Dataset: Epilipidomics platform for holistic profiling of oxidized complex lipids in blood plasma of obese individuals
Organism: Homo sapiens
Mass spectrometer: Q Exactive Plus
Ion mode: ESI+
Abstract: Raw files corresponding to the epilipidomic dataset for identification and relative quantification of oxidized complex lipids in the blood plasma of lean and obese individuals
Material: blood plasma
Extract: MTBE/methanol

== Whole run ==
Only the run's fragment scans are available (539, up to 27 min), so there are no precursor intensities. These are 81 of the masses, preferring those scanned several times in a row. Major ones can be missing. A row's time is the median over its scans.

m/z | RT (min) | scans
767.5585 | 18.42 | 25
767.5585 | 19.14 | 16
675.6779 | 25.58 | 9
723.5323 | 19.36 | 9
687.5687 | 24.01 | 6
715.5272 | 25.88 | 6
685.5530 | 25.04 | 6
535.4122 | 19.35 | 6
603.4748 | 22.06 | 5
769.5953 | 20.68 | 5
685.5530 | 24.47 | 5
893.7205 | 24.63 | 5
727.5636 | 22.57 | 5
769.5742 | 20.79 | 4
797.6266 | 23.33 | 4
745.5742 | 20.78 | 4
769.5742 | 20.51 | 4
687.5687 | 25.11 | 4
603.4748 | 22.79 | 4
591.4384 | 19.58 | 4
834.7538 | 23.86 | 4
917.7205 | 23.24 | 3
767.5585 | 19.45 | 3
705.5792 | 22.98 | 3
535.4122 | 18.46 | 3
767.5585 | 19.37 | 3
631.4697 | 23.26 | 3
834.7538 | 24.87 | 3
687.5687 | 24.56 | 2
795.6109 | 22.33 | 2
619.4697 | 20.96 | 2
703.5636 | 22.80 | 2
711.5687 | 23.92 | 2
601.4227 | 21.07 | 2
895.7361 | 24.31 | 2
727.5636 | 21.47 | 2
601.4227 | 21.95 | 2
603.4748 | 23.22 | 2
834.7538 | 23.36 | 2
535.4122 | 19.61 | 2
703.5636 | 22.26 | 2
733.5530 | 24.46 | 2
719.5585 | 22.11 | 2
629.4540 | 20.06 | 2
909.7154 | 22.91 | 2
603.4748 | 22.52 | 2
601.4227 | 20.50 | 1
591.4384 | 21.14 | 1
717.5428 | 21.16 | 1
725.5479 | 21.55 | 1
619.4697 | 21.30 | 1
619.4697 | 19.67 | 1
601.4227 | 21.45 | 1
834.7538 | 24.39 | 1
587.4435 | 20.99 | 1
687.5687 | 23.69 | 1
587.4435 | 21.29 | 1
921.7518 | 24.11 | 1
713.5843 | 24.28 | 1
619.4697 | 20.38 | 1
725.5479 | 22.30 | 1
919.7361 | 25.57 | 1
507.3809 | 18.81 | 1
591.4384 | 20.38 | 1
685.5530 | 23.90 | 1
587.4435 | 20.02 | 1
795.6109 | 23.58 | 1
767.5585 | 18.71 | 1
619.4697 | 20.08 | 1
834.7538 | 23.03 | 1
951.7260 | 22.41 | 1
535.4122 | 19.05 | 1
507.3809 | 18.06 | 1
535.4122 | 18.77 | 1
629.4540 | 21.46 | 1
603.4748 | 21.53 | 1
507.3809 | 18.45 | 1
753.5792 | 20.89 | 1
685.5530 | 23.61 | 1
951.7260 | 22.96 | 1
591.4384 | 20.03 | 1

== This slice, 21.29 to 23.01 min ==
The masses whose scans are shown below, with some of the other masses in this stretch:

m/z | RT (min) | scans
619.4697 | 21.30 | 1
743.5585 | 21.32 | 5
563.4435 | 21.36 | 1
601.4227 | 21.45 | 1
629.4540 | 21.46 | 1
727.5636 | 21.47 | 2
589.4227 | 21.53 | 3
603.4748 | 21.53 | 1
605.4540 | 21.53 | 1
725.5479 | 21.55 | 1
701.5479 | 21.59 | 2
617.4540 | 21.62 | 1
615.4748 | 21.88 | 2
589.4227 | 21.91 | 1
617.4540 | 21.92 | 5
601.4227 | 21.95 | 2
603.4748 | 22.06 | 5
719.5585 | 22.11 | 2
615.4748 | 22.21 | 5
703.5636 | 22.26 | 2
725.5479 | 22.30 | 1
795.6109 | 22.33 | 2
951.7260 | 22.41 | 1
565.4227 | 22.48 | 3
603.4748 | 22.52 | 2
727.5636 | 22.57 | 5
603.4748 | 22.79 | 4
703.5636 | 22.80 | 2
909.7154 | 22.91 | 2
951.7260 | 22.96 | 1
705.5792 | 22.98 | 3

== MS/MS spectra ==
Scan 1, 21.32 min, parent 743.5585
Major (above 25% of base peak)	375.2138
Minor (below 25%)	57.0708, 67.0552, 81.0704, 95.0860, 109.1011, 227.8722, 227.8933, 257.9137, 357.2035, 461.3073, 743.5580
Small ions: 95.0860 C7H11+, 81.0704 C6H9+. Formula: undetermined. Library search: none.

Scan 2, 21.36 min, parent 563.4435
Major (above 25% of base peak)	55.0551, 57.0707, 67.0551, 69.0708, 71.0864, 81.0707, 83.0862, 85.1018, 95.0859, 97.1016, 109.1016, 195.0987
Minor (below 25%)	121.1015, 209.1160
Likely formula C36H60O3 ([M+Na]+, ion C36H60NaO3+). This scan alone may not settle the call.
Ranked candidates for C36H60O3 [M+Na]+:
CC(=O)CCCCCCC(=O)OC1CCC2(C)C(=CCC3C2CCC2(C)C(C(C)CCCC(C)C)CCC32)C1 12%
CC(C)CCCC(C)C1CCC2C3CC=C4CC(OC(=O)CCCCCCCC=O)CCC4(C)C3CCC12C 11%
something else 77%

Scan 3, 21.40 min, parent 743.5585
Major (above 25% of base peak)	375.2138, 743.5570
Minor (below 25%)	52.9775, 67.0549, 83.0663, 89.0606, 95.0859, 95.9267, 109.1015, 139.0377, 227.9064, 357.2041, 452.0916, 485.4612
Small ions: 109.1015 C8H13+, 95.0859 C7H11+, 67.0549 C5H7+. Formula: undetermined. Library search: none.

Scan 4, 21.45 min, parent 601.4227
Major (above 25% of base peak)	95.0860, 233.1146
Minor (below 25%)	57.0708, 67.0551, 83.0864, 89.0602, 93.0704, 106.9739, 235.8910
Small ions: 95.0860 C7H11+, 93.0704 C7H9+, 89.0602 C4H9O2+. Formula: undetermined. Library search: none.

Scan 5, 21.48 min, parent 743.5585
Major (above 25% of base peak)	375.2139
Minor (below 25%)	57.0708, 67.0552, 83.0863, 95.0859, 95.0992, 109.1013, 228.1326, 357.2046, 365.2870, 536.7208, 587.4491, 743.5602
Small ions: 109.1013 C8H13+, 95.0859 C7H11+, 83.0863 C6H11+. Formula: undetermined. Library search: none.

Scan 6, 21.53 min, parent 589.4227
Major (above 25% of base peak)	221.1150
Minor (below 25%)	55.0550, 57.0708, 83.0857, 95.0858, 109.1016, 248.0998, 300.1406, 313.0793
Small ions: 109.1016 C8H13+, 95.0858 C7H11+, 83.0857 C6H11+. Formula: undetermined. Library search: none.

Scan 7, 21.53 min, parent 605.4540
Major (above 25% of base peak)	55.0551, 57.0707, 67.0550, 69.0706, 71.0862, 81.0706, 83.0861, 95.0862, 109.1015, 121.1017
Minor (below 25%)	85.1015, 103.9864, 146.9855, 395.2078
Small ions: 121.1017 C9H13+, 95.0862 C7H11+, 83.0861 C6H11+, 71.0862 C5H11+, 69.0706 C5H9+. Formula: undetermined. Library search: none.

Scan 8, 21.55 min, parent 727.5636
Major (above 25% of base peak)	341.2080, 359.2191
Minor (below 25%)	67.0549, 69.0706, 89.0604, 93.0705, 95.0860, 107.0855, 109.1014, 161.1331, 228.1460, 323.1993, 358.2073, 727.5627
Best ion formula, uncertain: C47H76NaO4+.

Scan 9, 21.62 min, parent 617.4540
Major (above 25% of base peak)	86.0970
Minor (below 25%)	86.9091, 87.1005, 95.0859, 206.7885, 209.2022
Small ions: 95.0859 C7H11+, 86.0970 C5H12N+. Formula: undetermined. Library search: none.

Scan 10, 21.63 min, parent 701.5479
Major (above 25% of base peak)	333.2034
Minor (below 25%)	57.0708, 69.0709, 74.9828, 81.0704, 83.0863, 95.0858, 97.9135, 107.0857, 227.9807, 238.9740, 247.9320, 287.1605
Best ion formula, uncertain: C45H74NaO4+.

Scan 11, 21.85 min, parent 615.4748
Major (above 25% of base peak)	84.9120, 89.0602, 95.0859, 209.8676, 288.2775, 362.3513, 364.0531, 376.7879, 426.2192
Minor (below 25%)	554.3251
Small ions: 95.0859 C7H11+, 89.0602 C4H9O2+. Formula: undetermined. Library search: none.

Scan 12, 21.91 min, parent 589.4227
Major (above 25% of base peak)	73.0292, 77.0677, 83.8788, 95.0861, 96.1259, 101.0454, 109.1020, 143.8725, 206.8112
Best ion formula, uncertain: C32H62O7P+. This scan alone may not settle the call.

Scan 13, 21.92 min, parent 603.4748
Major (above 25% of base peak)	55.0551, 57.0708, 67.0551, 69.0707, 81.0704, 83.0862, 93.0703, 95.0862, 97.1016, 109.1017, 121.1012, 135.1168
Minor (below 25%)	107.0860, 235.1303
Small ions: 109.1017 C8H13+, 97.1016 C7H13+, 95.0862 C7H11+, 83.0862 C6H11+, 81.0704 C6H9+. Formula: undetermined. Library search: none.

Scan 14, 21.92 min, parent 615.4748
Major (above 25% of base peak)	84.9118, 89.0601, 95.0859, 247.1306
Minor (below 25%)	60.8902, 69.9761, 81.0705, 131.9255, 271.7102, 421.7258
Small ions: 95.0859 C7H11+, 89.0601 C4H9O2+, 81.0705 C6H9+. Formula: undetermined. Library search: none.

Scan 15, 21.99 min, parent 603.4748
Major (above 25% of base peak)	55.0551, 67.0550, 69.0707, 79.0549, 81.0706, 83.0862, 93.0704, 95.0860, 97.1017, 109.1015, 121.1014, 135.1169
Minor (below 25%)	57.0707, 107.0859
Small ions: 121.1014 C9H13+, 109.1015 C8H13+, 95.0860 C7H11+, 83.0862 C6H11+, 81.0706 C6H9+. Formula: undetermined. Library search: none.

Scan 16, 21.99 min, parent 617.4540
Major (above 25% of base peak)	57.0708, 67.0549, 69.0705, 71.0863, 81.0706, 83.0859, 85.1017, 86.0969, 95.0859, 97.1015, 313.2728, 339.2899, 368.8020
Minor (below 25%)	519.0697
Small ions: 97.1015 C7H13+, 95.0859 C7H11+, 86.0969 C5H12N+, 81.0706 C6H9+, 69.0705 C5H9+. Formula: undetermined. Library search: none.

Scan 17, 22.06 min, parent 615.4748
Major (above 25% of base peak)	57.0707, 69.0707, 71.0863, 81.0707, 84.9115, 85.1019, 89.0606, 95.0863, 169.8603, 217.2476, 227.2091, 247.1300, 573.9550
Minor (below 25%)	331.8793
Fragments: 71.0863 C5H11+, 57.0707 C4H9+. Best ion formula, uncertain: C40H64NaO3+.
Ranked candidates for C40H64O3 [M+Na]+:
CCCCCc1cc(C)c(CCC(=O)OC2CCC3(C)C(=CCC4C3CCC3(C)C(C(C)CCCC(C)C)CCC43)C2)o1 27%
CCCc1cc(C)c(CCCCC(=O)OC2CCC3(C)C(=CCC4C3CCC3(C)C(C(C)CCCC(C)C)CCC43)C2)o1 (in silico) 5%
something else 68%

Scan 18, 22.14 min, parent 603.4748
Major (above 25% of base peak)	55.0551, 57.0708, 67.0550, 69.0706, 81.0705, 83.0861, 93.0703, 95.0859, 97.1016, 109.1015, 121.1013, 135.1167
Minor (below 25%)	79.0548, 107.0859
Small ions: 121.1013 C9H13+, 95.0859 C7H11+, 83.0861 C6H11+, 81.0705 C6H9+, 69.0706 C5H9+. Formula: undetermined. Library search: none.

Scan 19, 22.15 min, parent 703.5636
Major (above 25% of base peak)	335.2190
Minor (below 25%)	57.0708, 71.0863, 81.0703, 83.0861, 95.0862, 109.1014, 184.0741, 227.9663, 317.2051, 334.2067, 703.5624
Fragment formulas: 95.0862 C7H11+, 57.0708 C4H9+. Best ion formula, uncertain: C45H76NaO4+.

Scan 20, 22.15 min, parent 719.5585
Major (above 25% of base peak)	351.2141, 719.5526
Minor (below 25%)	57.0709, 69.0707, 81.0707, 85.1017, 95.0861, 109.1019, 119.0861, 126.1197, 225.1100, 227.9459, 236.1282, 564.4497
Small ions: 119.0861 C9H11+, 109.1019 C8H13+, 95.0861 C7H11+, 85.1017 C6H13+, 81.0707 C6H9+. Formula: undetermined. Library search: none.

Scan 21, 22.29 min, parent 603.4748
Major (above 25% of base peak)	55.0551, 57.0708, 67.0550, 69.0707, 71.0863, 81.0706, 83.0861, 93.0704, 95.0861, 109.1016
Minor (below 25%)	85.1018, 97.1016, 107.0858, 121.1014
Small ions: 109.1016 C8H13+, 95.0861 C7H11+, 83.0861 C6H11+, 81.0706 C6H9+, 67.0550 C5H7+. Ranked ion formulas (unconfirmed): C34H68O6P+ 0.38. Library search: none.

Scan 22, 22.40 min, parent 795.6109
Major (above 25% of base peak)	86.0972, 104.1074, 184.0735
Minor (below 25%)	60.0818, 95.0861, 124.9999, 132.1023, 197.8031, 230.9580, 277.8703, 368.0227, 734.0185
Small ions: 132.1023 C6H14NO2+, 104.1074 C5H14NO+, 95.0861 C7H11+, 86.0972 C5H12N+. Formula: undetermined. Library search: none.

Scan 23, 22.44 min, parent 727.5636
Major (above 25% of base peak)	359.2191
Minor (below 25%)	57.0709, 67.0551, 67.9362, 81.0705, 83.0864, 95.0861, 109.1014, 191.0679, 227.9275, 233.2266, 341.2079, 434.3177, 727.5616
Assigned ions: 191.0679 C9H12NaO3+, 95.0861 C7H11+, 81.0705 C6H9+. Best ion formula, uncertain: C47H76NaO4+.

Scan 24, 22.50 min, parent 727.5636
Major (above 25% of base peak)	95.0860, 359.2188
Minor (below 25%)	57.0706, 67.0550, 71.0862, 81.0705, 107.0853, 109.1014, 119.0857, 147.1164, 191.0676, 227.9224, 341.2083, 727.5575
Small ions: 119.0857 C9H11+, 109.1014 C8H13+, 95.0860 C7H11+, 81.0705 C6H9+, 71.0862 C5H11+. Formula: undetermined. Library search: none.

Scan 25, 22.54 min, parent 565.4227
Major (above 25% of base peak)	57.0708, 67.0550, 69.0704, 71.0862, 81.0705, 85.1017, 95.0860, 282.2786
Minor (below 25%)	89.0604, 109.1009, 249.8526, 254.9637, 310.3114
Small ions: 95.0860 C7H11+, 85.1017 C6H13+, 81.0705 C6H9+, 71.0862 C5H11+, 69.0704 C5H9+. Formula: undetermined. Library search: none.

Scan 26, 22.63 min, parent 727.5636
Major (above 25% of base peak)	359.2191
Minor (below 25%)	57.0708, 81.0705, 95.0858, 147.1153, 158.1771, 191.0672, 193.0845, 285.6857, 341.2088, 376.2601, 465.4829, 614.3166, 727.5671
Small ions: 95.0858 C7H11+, 81.0705 C6H9+. Formula: undetermined. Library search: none.

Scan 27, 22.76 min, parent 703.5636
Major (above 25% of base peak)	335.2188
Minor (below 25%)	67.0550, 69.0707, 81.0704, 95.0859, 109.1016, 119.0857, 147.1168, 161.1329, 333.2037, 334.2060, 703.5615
Best ion formula, uncertain: C45H76NaO4+.

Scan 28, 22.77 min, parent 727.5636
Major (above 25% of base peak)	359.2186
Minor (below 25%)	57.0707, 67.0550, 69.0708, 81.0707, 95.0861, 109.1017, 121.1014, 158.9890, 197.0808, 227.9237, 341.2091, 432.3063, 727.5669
Small ions: 121.1014 C9H13+, 109.1017 C8H13+, 95.0861 C7H11+. Formula: undetermined. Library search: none.

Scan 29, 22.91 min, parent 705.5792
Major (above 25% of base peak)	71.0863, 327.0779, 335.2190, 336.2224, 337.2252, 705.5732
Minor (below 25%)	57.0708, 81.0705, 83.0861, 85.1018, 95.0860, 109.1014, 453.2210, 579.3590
Small ions: 95.0860 C7H11+, 85.1018 C6H13+, 83.0861 C6H11+, 81.0705 C6H9+, 71.0863 C5H11+. Formula: undetermined. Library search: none.

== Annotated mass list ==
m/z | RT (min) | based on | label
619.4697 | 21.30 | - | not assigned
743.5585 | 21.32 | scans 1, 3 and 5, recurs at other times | not assigned (perhaps background, or a peak's tail)
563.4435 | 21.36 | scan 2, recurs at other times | probably C36H60O3 [M+Na]+ (perhaps background, or a peak's tail)
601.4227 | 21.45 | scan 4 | not assigned
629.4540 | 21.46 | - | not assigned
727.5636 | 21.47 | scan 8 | tentatively C47H76NaO4+
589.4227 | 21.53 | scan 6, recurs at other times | not assigned (perhaps background, or a peak's tail)
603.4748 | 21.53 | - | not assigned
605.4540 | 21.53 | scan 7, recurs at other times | not assigned (perhaps background, or a peak's tail)
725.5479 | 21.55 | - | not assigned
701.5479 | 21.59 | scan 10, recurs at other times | tentatively C45H74NaO4+ (perhaps background, or a peak's tail)
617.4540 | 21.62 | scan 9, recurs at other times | not assigned (perhaps background, or a peak's tail)
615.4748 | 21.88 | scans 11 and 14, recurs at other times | not assigned (perhaps background, or a peak's tail)
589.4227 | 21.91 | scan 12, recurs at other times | tentatively C32H62O7P+ (perhaps background, or a peak's tail)
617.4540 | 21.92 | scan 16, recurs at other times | not assigned (perhaps background, or a peak's tail)
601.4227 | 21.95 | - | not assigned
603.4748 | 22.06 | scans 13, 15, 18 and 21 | not assigned
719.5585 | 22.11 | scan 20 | not assigned
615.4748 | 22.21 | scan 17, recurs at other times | tentatively C40H64NaO3+ (perhaps background, or a peak's tail)
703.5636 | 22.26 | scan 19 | tentatively C45H76NaO4+
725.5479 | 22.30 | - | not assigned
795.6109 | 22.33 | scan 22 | not assigned
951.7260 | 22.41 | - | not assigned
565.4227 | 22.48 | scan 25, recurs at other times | not assigned (perhaps background, or a peak's tail)
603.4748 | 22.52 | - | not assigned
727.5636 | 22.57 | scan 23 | tentatively C47H76NaO4+
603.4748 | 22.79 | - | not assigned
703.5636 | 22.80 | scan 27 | tentatively C45H76NaO4+
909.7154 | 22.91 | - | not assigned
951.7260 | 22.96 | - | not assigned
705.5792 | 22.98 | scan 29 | not assigned